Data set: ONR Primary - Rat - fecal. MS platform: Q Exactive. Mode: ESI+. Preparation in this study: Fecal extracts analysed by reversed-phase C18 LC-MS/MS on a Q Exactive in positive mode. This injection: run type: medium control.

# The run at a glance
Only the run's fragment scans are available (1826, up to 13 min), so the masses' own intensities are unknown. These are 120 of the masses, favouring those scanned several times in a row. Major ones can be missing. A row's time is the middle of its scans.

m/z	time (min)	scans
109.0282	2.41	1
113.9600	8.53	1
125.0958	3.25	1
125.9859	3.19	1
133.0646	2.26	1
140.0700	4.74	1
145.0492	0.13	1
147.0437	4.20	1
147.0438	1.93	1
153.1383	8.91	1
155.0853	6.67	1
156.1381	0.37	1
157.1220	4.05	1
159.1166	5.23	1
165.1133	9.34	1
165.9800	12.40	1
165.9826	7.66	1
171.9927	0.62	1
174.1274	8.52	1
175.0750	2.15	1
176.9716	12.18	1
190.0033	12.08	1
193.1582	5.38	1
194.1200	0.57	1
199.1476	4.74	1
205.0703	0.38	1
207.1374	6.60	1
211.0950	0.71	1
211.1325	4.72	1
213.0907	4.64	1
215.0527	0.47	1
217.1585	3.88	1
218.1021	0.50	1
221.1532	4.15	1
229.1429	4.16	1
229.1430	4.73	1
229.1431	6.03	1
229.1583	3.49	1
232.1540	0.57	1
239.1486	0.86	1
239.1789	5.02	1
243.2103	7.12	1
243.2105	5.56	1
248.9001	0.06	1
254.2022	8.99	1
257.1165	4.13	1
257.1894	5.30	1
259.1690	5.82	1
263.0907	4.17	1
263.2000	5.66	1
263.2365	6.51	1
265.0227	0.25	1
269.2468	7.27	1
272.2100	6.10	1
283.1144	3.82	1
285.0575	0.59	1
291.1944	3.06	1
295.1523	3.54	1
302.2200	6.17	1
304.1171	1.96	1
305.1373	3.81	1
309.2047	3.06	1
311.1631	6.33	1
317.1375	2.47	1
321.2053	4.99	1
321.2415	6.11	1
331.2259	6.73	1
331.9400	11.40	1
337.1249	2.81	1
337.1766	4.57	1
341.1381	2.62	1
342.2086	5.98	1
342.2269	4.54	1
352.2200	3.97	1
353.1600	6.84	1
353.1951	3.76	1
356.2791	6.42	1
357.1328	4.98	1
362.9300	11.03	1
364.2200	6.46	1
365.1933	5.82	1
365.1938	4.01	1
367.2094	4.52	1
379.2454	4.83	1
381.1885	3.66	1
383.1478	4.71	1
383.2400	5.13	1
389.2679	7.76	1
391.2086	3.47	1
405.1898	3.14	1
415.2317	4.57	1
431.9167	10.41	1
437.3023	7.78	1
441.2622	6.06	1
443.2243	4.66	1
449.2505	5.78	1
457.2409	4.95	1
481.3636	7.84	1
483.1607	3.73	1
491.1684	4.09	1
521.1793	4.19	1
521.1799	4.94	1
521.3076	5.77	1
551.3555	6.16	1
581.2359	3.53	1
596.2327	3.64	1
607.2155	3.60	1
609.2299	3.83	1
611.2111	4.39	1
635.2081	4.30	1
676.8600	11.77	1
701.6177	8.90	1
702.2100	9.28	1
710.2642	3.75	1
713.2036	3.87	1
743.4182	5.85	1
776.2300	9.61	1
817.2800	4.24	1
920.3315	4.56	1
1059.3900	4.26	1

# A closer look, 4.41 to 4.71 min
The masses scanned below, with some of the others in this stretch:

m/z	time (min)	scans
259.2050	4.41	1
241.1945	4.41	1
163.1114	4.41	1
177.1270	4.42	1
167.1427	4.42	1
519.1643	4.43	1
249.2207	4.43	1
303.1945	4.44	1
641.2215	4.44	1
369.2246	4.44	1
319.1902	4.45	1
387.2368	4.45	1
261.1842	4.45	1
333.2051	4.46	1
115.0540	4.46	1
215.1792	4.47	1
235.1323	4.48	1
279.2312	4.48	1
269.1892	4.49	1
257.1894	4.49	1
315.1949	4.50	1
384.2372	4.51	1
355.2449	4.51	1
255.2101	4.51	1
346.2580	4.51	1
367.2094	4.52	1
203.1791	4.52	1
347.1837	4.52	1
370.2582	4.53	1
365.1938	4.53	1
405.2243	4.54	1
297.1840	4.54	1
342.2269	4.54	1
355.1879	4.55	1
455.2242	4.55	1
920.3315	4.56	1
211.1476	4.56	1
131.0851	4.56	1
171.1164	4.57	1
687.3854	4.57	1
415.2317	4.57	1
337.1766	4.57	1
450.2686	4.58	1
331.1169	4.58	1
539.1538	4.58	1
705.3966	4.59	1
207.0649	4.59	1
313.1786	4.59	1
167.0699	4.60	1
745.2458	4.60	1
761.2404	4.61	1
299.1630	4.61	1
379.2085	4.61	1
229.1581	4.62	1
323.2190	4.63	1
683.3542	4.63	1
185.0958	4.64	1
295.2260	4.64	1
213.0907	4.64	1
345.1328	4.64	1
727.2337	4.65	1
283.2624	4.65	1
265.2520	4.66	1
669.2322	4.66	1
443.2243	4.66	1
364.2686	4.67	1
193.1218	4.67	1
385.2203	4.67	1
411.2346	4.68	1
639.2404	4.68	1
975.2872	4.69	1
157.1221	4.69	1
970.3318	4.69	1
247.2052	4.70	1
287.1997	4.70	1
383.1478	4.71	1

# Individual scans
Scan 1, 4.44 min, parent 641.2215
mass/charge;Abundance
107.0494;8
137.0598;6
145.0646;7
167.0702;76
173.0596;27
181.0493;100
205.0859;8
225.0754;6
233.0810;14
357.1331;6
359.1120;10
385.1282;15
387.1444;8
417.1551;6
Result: C33H37O13+; most likely C33H36O13 as [M+H]+. No structure assigned. (p = 0.77).
Annotated peaks: 417.1551 = C22H25O8+; 387.1444 = C21H23O7+; 385.1282 = C21H21O7+; 359.1120 = C19H19O7+; 357.1331 = C20H21O6+; 233.0810 = C13H13O4+; 225.0754 = C11H13O5+; 205.0859 = C12H13O3+; 181.0493 = C9H9O4+; 173.0596 = C11H9O2+; 167.0702 = C9H11O3+; 145.0646 = C10H9O+; 137.0598 = C8H9O2+; 107.0494 = C7H7O+

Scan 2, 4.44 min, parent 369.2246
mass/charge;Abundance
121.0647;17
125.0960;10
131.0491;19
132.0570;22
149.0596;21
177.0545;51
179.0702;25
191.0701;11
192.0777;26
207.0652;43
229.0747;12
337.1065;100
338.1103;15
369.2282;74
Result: Fragments with one fitting formula: 125.0960 C8H13O+, 121.0647 C8H9O+.

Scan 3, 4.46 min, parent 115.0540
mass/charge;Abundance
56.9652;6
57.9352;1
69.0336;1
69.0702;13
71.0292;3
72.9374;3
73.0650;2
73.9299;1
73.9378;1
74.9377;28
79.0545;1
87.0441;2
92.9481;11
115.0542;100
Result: Composition C9H7+; not identified further. Another ion of the same compound would help confirm this.

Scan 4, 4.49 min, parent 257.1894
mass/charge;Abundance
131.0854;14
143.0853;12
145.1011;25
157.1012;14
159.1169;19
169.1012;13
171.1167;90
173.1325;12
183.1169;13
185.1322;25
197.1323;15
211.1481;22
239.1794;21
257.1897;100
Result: Composition C18H25O+; not identified further. This scan alone may not settle the call. (p = 0.96).
Annotated peaks: 257.1897 = C18H25O+ (precursor); 239.1794 = C18H23+ (loss of H2O); 211.1481 = C16H19+ (loss of C2H6O); 197.1323 = C15H17+ (loss of C3H8O); 185.1322 = C14H17+ (loss of C4H8O); 183.1169 = C14H15+ (loss of C4H10O); 173.1325 = C13H17+ (loss of C5H8O); 171.1167 = C13H15+ (loss of C5H10O); 169.1012 = C13H13+ (loss of C5H12O); 159.1169 = C12H15+ (loss of C6H10O); 157.1012 = C12H13+; 145.1011 = C11H13+; 143.0853 = C11H11+; 131.0854 = C10H11+

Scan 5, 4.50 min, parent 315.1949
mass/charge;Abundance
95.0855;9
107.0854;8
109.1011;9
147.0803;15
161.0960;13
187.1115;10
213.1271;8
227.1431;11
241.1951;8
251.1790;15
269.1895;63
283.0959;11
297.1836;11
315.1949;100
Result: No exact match. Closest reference: 7-hydroxy-1,4a-dimethyl-9-oxo-7-propan-2-yl-2,3,4,4b,5,6,10,10a-octahydrophenanthrene-1-carboxylic acid, CC(C)C1(O)C=C2C(=O)CC3C(C)(C(=O)O)CCCC3(C)C2CC1 ([M+H-H2O]+ 317.2111), shifted by -2.0157 (-H2). That gives C20H27O3+. Treat the relationship as a lead only.
Annotated peaks: 315.1949 = C20H27O3+ (precursor); 269.1895 = C19H25O+ (loss of CH2O2); 251.1790 = C19H23+ (loss of CH2O2 + H2O); 241.1951 = C18H25+ (loss of C2H2O3); 227.1431 = C16H19O+ (loss of C4H8O2); 213.1271 = C15H17O+; 187.1115 = C13H15O+; 161.0960 = C11H13O+; 147.0803 = C10H11O+; 109.1011 = C8H13+; 107.0854 = C8H11+; 95.0855 = C7H11+

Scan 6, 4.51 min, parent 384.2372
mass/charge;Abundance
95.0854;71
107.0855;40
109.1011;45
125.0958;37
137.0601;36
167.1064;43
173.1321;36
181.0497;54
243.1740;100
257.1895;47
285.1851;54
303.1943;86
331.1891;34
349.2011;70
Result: Tentative composition C20H34NO6+. (p = 0.87).
Annotated peaks: 349.2011 = C20H29O5+ (loss of H2O + NH3); 331.1891 = C20H27O4+ (loss of 2 H2O + NH3); 303.1943 = C19H27O3+; 285.1851 = C19H25O2+; 257.1895 = C18H25O+; 243.1740 = C17H23O+; 181.0497 = C9H9O4+; 173.1321 = C13H17+; 167.1064 = C10H15O2+; 137.0601 = C8H9O2+; 125.0958 = C8H13O+; 109.1011 = C8H13+; 107.0855 = C8H11+; 95.0854 = C7H11+

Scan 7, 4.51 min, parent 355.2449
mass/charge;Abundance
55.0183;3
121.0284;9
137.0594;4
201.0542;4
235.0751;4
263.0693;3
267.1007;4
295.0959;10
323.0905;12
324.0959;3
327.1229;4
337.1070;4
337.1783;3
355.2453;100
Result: Fragments with one fitting formula: 55.0183 C3H3O+.

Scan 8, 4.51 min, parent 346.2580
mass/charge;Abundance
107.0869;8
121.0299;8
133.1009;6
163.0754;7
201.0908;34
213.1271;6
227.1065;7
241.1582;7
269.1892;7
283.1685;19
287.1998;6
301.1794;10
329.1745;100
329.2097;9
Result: Tentative composition C18H36NO5+. The call may need more than this one scan. Much of the strong signal is not assigned to this ion.

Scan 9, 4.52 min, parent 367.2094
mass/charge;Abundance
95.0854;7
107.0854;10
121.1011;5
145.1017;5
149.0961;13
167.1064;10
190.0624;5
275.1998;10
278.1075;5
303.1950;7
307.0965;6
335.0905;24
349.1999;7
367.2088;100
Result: Mass differences fit H2O to 349.1999, CH2O2 + H2O to 303.1950. Fragments with one fitting formula: 149.0961 C10H13O+, 121.1011 C9H13+, 107.0854 C8H11+, 95.0854 C7H11+.

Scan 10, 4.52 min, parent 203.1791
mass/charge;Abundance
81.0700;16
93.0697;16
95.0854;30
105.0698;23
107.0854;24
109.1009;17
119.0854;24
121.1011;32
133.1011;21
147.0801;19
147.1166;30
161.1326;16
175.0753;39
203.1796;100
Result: Composition C15H23+; not identified further. (p = 1.00).
Annotated peaks: 203.1796 = C15H23+ (precursor); 161.1326 = C12H17+ (loss of C3H6); 147.1166 = C11H15+ (loss of C4H8); 133.1011 = C10H13+ (loss of C5H10); 121.1011 = C9H13+ (loss of C6H10); 119.0854 = C9H11+ (loss of C6H12); 109.1009 = C8H13+ (loss of C7H10); 107.0854 = C8H11+ (loss of C7H12); 105.0698 = C8H9+ (loss of C7H14); 95.0854 = C7H11+; 93.0697 = C7H9+; 81.0700 = C6H9+

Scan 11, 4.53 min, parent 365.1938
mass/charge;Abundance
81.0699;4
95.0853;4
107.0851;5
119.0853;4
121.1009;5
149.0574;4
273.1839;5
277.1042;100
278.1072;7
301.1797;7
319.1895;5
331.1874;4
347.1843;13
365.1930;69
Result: Mass differences fit H2O to 347.1843. Fragments with one fitting formula: 121.1009 C9H13+, 107.0851 C8H11+.

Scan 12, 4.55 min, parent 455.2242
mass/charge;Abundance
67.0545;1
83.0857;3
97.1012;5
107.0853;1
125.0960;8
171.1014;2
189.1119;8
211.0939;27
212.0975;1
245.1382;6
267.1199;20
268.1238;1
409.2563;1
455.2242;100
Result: Tentative composition C21H36NaO9+.
Annotated peaks: 455.2242 = C21H36NaO9+ (precursor); 267.1199 = C12H20NaO5+; 245.1382 = C12H21O5+; 211.0939 = C9H16NaO4+; 189.1119 = C9H17O4+; 171.1014 = C9H15O3+; 125.0960 = C8H13O+; 107.0853 = C8H11+; 97.1012 = C7H13+; 83.0857 = C6H11+; 67.0545 = C5H7+

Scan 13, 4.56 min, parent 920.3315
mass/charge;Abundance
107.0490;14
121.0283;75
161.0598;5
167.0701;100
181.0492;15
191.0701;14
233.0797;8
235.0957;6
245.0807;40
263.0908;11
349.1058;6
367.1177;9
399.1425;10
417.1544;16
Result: C47H54NO18+; most likely C47H50O18 as [M+NH4]+. No structure assigned. (p = 0.77).
Annotated peaks: 417.1544 = C22H25O8+; 399.1425 = C22H23O7+; 367.1177 = C21H19O6+; 349.1058 = C21H17O5+; 263.0908 = C14H15O5+; 245.0807 = C14H13O4+; 235.0957 = C13H15O4+; 191.0701 = C11H11O3+; 181.0492 = C9H9O4+; 167.0701 = C9H11O3+; 161.0598 = C10H9O2+; 121.0283 = C7H5O2+; 107.0490 = C7H7O+

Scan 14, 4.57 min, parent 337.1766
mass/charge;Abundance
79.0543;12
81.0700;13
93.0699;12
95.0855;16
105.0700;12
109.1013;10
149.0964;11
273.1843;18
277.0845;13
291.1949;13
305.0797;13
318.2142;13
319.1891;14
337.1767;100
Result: Tentative composition C20H26NaO3+. (p = 0.72).
Annotated peaks: 337.1767 = C20H26NaO3+ (precursor); 273.1843 = C18H25O2+ (loss of C2HNaO); 149.0964 = C10H13O+; 109.1013 = C8H13+; 105.0700 = C8H9+; 95.0855 = C7H11+; 93.0699 = C7H9+; 81.0700 = C6H9+; 79.0543 = C6H7+

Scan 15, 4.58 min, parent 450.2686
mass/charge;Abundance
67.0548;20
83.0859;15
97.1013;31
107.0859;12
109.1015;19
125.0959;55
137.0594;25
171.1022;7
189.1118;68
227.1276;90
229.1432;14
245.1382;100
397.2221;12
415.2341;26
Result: Tentative composition C21H40NO9+.
Annotated peaks: 397.2221 = C21H33O7+ (loss of 2 H2O + NH3); 245.1382 = C12H21O5+; 229.1432 = C12H21O4+; 227.1276 = C12H19O4+; 189.1118 = C9H17O4+; 171.1022 = C9H15O3+; 137.0594 = C8H9O2+; 125.0959 = C8H13O+; 109.1015 = C8H13+; 107.0859 = C8H11+; 97.1013 = C7H13+; 83.0859 = C6H11+; 67.0548 = C5H7+

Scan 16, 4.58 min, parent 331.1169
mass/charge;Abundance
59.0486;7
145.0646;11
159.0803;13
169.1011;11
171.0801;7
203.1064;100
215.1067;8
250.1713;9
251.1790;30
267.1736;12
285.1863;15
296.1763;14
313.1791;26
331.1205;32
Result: Tentative composition C18H19O6+. (p = 0.62).
Annotated peaks: 331.1205 = C18H19O6+ (precursor); 215.1067 = C14H15O2+; 203.1064 = C13H15O2+; 171.0801 = C12H11O+; 169.1011 = C13H13+; 159.0803 = C11H11O+; 145.0646 = C10H9O+; 59.0486 = C3H7O+

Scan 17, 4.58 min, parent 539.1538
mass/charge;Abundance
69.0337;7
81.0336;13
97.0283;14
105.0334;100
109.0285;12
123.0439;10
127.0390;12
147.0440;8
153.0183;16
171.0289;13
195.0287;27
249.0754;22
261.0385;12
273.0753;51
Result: Likely O=C(OCC1OC(Oc2cc(O)c3c(c2)OC(c2ccc(O)cc2)CC3=O)C(O)C(O)C1O)c1ccccc1 or a close isomer (C28H26O11, [M+H]+). (p = 0.72).
Annotated peaks: 273.0753 = C15H13O5+; 261.0385 = C13H9O6+; 249.0754 = C13H13O5+; 195.0287 = C9H7O5+; 171.0289 = C7H7O5+; 153.0183 = C7H5O4+; 147.0440 = C9H7O2+; 127.0390 = C6H7O3+; 123.0439 = C7H7O2+; 109.0285 = C6H5O2+; 105.0334 = C7H5O+; 97.0283 = C5H5O2+; 81.0336 = C5H5O+; 69.0337 = C4H5O+

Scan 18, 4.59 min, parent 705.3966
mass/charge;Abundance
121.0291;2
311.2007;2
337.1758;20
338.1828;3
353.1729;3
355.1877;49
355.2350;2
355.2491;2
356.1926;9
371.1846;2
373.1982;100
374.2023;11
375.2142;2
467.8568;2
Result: Tentative composition C40H58NaO9+. Another ion of the same compound would help confirm this. (p = 0.69).
Annotated peaks: 373.1982 = C20H30NaO5+; 355.1877 = C20H28NaO4+

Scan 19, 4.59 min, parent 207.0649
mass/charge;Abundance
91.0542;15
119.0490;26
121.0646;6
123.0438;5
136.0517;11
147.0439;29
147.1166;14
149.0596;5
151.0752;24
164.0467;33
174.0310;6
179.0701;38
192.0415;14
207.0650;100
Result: Composition C11H11O4+; not identified further. (p = 1.00).
Annotated peaks: 207.0650 = C11H11O4+ (precursor); 192.0415 = C10H8O4+•; 179.0701 = C10H11O3+ (loss of CO); 174.0310 = C10H6O3+•; 164.0467 = C9H8O3+•; 151.0752 = C9H11O2+ (loss of C2O2); 149.0596 = C9H9O2+ (loss of C2H2O2); 147.0439 = C9H7O2+ (loss of C2H4O2); 136.0517 = C8H8O2+•; 123.0438 = C7H7O2+ (loss of C4H4O2); 121.0646 = C8H9O+ (loss of C3H2O3); 119.0490 = C8H7O+ (loss of C3H4O3); 91.0542 = C7H7+

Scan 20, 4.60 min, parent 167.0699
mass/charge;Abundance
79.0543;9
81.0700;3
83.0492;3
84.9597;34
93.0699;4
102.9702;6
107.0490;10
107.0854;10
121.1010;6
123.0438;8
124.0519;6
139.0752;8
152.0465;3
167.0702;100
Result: Composition C9H11O3+; not identified further. (p = 0.99).
Possible structures (probability): COc1cc(CO)cc(OC)c1O as [M+H-H2O]+ (0.06); 2,4-Dimethoxybenzaldehyde, COc1ccc(C=O)c(OC)c1 as [M+H]+ (0.04); not listed (0.90)
Annotated peaks: 167.0702 = C9H11O3+ (precursor); 139.0752 = C8H11O2+ (loss of CO); 124.0519 = C7H8O2+•; 123.0438 = C7H7O2+ (loss of C2H4O); 107.0490 = C7H7O+ (loss of C2H4O2); 93.0699 = C7H9+ (loss of C2H2O3); 83.0492 = C5H7O+ (loss of C4H4O2); 81.0700 = C6H9+ (loss of C3H2O3); 79.0543 = C6H7+ (loss of C3H4O3)

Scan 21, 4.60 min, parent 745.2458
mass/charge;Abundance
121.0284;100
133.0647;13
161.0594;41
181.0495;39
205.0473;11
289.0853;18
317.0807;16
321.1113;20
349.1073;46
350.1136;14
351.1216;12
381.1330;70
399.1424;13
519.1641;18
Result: Tentative composition C38H42NaO14+. Another ion of the same compound would help confirm this. (p = 0.78).
Annotated peaks: 381.1330 = C22H21O6+; 351.1216 = C21H19O5+; 349.1073 = C21H17O5+; 321.1113 = C20H17O4+; 317.0807 = C20H13O4+; 289.0853 = C19H13O3+; 205.0473 = C9H10NaO4+; 181.0495 = C9H9O4+; 161.0594 = C10H9O2+; 133.0647 = C9H9O+; 121.0284 = C7H5O2+

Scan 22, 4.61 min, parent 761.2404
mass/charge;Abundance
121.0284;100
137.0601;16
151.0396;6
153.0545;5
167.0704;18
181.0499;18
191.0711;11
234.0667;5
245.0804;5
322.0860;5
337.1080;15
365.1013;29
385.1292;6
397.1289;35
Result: Fragments with one fitting formula: 167.0704 C9H11O3+, 153.0545 C8H9O3+, 137.0601 C8H9O2+.

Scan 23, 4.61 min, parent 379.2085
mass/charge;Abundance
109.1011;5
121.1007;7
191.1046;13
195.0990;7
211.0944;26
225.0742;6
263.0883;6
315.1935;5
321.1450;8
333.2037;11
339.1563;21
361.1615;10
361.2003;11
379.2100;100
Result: Tentative composition C19H32NaO6+. (p = 0.80).
Annotated peaks: 379.2100 = C19H32NaO6+ (precursor); 333.2037 = C18H30NaO4+ (loss of CH2O2); 315.1935 = C18H28NaO3+ (loss of CH2O2 + H2O); 263.0883 = C12H16NaO5+; 211.0944 = C9H16NaO4+; 195.0990 = C9H16NaO3+; 191.1046 = C10H16NaO2+; 121.1007 = C9H13+; 109.1011 = C8H13+

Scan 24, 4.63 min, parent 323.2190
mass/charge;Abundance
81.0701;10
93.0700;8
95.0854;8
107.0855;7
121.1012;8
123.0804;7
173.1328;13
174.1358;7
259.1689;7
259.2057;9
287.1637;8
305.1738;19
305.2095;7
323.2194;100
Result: Mass differences fit H2O to 305.2095. Fragments with one fitting formula: 123.0804 C8H11O+, 121.1012 C9H13+, 107.0855 C8H11+, 95.0854 C7H11+, 93.0700 C7H9+, 81.0701 C6H9+.

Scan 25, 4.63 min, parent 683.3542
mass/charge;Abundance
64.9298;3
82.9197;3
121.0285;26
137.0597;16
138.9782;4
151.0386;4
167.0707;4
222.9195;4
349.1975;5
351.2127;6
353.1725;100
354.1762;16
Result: Tentative composition C40H52NaO8+. (p = 0.78).
Annotated peaks: 353.1725 = C20H26NaO4+; 349.1975 = C18H30NaO5+; 167.0707 = C9H11O3+; 151.0386 = C8H7O3+; 137.0597 = C8H9O2+; 121.0285 = C7H5O2+

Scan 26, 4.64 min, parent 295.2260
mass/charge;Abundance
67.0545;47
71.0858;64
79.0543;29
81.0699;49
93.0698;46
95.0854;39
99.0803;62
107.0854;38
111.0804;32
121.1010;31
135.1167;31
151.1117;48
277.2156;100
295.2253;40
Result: C18H31O3+; most likely C18H30O3 as [M+H]+. No structure assigned. (p = 0.96).
Annotated peaks: 295.2253 = C18H31O3+ (precursor); 277.2156 = C18H29O2+ (loss of H2O); 151.1117 = C10H15O+; 135.1167 = C10H15+; 121.1010 = C9H13+; 111.0804 = C7H11O+; 107.0854 = C8H11+; 99.0803 = C6H11O+; 95.0854 = C7H11+; 93.0698 = C7H9+; 81.0699 = C6H9+; 79.0543 = C6H7+; 71.0858 = C5H11+; 67.0545 = C5H7+

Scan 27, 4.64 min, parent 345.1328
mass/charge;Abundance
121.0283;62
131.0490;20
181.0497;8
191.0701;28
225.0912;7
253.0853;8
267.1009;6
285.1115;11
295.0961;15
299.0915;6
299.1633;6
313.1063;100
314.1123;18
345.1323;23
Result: Composition C19H21O6+; not identified further. (p = 0.99).
Annotated peaks: 345.1323 = C19H21O6+ (precursor); 313.1063 = C18H17O5+ (loss of CH4O); 299.0915 = C17H15O5+ (loss of C2H6O); 295.0961 = C18H15O4+; 285.1115 = C17H17O4+ (loss of C2H4O2); 267.1009 = C17H15O3+ (loss of C2H6O3); 253.0853 = C16H13O3+ (loss of C3H8O3); 225.0912 = C15H13O2+; 191.0701 = C11H11O3+; 181.0497 = C9H9O4+; 131.0490 = C9H7O+; 121.0283 = C7H5O2+

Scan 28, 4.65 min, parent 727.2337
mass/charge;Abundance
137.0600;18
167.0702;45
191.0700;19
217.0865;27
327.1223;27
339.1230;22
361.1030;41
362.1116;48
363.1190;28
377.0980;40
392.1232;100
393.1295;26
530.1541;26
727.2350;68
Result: C38H40NaO13+; most likely C38H40O13 as [M+Na]+. No structure assigned. (p = 0.97).
Annotated peaks: 727.2350 = C38H40NaO13+ (precursor); 530.1541 = C28H27NaO9+•; 392.1232 = C21H21NaO6+•; 377.0980 = C20H18NaO6+; 363.1190 = C20H20NaO5+; 362.1116 = C20H19NaO5+•; 339.1230 = C20H19O5+; 327.1223 = C19H19O5+; 217.0865 = C13H13O3+; 191.0700 = C11H11O3+; 167.0702 = C9H11O3+; 137.0600 = C8H9O2+

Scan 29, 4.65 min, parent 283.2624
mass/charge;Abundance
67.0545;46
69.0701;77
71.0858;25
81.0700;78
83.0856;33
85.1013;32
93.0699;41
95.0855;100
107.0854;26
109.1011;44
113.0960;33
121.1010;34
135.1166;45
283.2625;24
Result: C18H35O2+; most likely C18H34O2 as [M+H]+. No structure assigned. (p = 0.81).
Annotated peaks: 283.2625 = C18H35O2+ (precursor); 135.1166 = C10H15+; 121.1010 = C9H13+; 113.0960 = C7H13O+; 109.1011 = C8H13+; 107.0854 = C8H11+; 95.0855 = C7H11+; 93.0699 = C7H9+; 85.1013 = C6H13+; 83.0856 = C6H11+; 81.0700 = C6H9+; 71.0858 = C5H11+; 69.0701 = C5H9+; 67.0545 = C5H7+

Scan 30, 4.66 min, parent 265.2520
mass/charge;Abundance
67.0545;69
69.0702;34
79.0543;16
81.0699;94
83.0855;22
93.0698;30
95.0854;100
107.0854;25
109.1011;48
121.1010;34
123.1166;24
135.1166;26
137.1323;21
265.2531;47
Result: Appears at about the same time as scan 29, and together they fit one molecule, C18H34O2, as [M+H]+ there and [M+H-H2O]+ here. The ion is then C18H33O+.
Annotated peaks: 265.2531 = C18H33O+ (precursor); 137.1323 = C10H17+; 135.1166 = C10H15+; 123.1166 = C9H15+; 121.1010 = C9H13+; 109.1011 = C8H13+; 107.0854 = C8H11+; 95.0854 = C7H11+; 93.0698 = C7H9+; 83.0855 = C6H11+; 81.0699 = C6H9+; 79.0543 = C6H7+; 69.0702 = C5H9+; 67.0545 = C5H7+

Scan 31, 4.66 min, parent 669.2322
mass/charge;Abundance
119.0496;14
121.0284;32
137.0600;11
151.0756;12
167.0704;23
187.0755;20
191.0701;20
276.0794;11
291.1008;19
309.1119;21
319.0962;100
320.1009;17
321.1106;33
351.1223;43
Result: Tentative composition C38H37O11+. (p = 0.67).
Annotated peaks: 351.1223 = C21H19O5+; 319.0962 = C20H15O4+; 309.1119 = C19H17O4+; 291.1008 = C19H15O3+; 191.0701 = C11H11O3+; 187.0755 = C12H11O2+; 167.0704 = C9H11O3+; 151.0756 = C9H11O2+; 137.0600 = C8H9O2+; 121.0284 = C7H5O2+; 119.0496 = C8H7O+

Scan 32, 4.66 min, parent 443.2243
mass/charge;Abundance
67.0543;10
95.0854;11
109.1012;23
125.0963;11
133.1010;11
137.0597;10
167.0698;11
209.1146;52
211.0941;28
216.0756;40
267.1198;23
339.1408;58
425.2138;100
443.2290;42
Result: Tentative composition C20H36NaO9+. Another ion of the same compound would help confirm this. (p = 0.66).
Annotated peaks: 443.2290 = C20H36NaO9+ (precursor); 425.2138 = C20H34NaO8+ (loss of H2O); 339.1408 = C15H24NaO7+; 267.1198 = C12H20NaO5+; 211.0941 = C9H16NaO4+; 209.1146 = C10H18NaO3+; 167.0698 = C9H11O3+; 137.0597 = C8H9O2+; 133.1010 = C10H13+; 125.0963 = C8H13O+; 109.1012 = C8H13+; 95.0854 = C7H11+; 67.0543 = C5H7+

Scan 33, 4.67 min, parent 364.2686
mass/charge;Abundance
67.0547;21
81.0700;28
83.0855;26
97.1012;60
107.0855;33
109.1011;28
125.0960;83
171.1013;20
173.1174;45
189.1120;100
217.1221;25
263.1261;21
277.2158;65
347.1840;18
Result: C18H38NO6+; most likely C18H34O6 as [M+NH4]+. No structure assigned. (p = 0.93).
Annotated peaks: 189.1120 = C9H17O4+; 173.1174 = C9H17O3+; 171.1013 = C9H15O3+; 125.0960 = C8H13O+; 109.1011 = C8H13+; 107.0855 = C8H11+; 97.1012 = C7H13+; 83.0855 = C6H11+; 81.0700 = C6H9+; 67.0547 = C5H7+

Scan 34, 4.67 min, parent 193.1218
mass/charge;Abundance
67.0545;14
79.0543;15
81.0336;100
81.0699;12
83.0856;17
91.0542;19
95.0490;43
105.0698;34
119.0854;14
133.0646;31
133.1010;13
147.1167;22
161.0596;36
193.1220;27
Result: Composition C12H17O2+; not identified further. (p = 1.00).
Annotated peaks: 193.1220 = C12H17O2+ (precursor); 147.1167 = C11H15+ (loss of CH2O2); 133.1010 = C10H13+ (loss of C2H4O2); 133.0646 = C9H9O+ (loss of C3H8O); 119.0854 = C9H11+ (loss of C3H6O2); 105.0698 = C8H9+ (loss of C4H8O2); 95.0490 = C6H7O+ (loss of C6H10O); 91.0542 = C7H7+; 83.0856 = C6H11+; 81.0699 = C6H9+; 81.0336 = C5H5O+; 79.0543 = C6H7+; 67.0545 = C5H7+

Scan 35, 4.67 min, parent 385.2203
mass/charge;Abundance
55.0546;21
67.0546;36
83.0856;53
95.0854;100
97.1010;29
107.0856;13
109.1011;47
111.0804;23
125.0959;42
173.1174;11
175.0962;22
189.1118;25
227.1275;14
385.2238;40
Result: Fragments with one fitting formula: 173.1174 C9H17O3+, 125.0959 C8H13O+, 111.0804 C7H11O+, 109.1011 C8H13+, 107.0856 C8H11+, 97.1010 C7H13+, 95.0854 C7H11+, 83.0856 C6H11+, 67.0546 C5H7+, 55.0546 C4H7+. Tentative formulas, best first: C20H33O7+ 0.41.

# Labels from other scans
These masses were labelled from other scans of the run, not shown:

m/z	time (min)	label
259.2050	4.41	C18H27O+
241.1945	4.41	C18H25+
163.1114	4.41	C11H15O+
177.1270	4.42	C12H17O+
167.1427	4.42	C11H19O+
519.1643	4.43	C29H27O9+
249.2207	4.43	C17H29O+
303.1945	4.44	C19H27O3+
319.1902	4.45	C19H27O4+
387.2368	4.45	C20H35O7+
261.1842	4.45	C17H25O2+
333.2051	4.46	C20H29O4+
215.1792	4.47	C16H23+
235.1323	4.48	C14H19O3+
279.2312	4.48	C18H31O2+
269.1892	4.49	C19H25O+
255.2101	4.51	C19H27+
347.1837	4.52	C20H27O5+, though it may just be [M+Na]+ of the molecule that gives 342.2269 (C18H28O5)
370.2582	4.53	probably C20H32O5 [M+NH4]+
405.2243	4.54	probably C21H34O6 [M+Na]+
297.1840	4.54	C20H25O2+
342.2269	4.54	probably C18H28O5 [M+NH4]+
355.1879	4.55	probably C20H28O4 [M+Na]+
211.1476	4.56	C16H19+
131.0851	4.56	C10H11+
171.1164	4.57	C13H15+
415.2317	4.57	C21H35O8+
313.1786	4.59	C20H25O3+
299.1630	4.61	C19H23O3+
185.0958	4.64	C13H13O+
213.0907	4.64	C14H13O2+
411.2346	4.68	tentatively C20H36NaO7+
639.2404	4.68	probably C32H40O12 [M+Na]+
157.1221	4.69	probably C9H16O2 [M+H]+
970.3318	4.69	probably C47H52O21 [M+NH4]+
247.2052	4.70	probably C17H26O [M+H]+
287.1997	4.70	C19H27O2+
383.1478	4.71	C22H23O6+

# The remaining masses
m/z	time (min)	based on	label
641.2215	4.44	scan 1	probably C33H36O13 [M+H]+
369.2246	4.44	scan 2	unassigned
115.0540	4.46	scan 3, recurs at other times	probably C9H7+ (perhaps background, or a peak's tail)
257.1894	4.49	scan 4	probably C18H25O+
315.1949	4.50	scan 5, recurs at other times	C20H27O3+ (perhaps background, or a peak's tail)
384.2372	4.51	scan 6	tentatively C20H34NO6+
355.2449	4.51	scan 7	unassigned
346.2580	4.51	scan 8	tentatively C18H36NO5+ (the spectrum may be mixed)
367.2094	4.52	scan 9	unassigned
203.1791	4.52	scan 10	C15H23+
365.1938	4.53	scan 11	unassigned
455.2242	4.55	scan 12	tentatively C21H36NaO9+
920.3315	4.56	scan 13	probably C47H50O18 [M+NH4]+
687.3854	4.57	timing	probably [2M+Na]+ of the molecule that gives 355.1879 (C20H28O4)
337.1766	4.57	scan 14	tentatively C20H26NaO3+
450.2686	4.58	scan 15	tentatively C21H40NO9+
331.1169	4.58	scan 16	tentatively C18H19O6+
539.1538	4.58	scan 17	likely O=C(OCC1OC(Oc2cc(O)c3c(c2)OC(c2ccc(O)cc2)CC3=O)C(O)C(O)C1O)c1ccccc1 or an isomer, C28H26O11 [M+H]+
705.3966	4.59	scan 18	tentatively C40H58NaO9+
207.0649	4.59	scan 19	C11H11O4+
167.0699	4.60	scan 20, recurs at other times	C9H11O3+ (perhaps background, or a peak's tail)
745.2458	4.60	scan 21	tentatively C38H42NaO14+
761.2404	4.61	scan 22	unassigned
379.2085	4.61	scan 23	tentatively C19H32NaO6+
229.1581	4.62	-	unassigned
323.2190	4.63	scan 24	unassigned
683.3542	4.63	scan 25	tentatively C40H52NaO8+
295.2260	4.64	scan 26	probably C18H30O3 [M+H]+
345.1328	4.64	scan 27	C19H21O6+
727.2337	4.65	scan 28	probably C38H40O13 [M+Na]+
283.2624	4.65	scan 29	probably C18H34O2 [M+H]+
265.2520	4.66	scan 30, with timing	probably [M+H-H2O]+ of the molecule that gives 283.2624 (C18H34O2)
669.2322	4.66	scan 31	tentatively C38H37O11+
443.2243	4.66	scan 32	tentatively C20H36NaO9+
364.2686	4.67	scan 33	probably C18H34O6 [M+NH4]+
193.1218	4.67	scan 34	C12H17O2+
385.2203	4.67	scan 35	unassigned
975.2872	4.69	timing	probably [M+Na]+ of the molecule that gives 970.3318 (C47H52O21)

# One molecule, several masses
- At 4.55 min, 2 masses probably come from one molecule, C20H28O4: 355.1879 [M+Na]+ and 687.3854 [2M+Na]+.
- At 4.65 min, 2 masses probably come from one molecule, C18H34O2: 283.2624 [M+H]+ and 265.2520 [M+H-H2O]+.
- At 4.69 min, 2 masses probably come from one molecule, C47H52O21: 970.3318 [M+NH4]+ and 975.2872 [M+Na]+.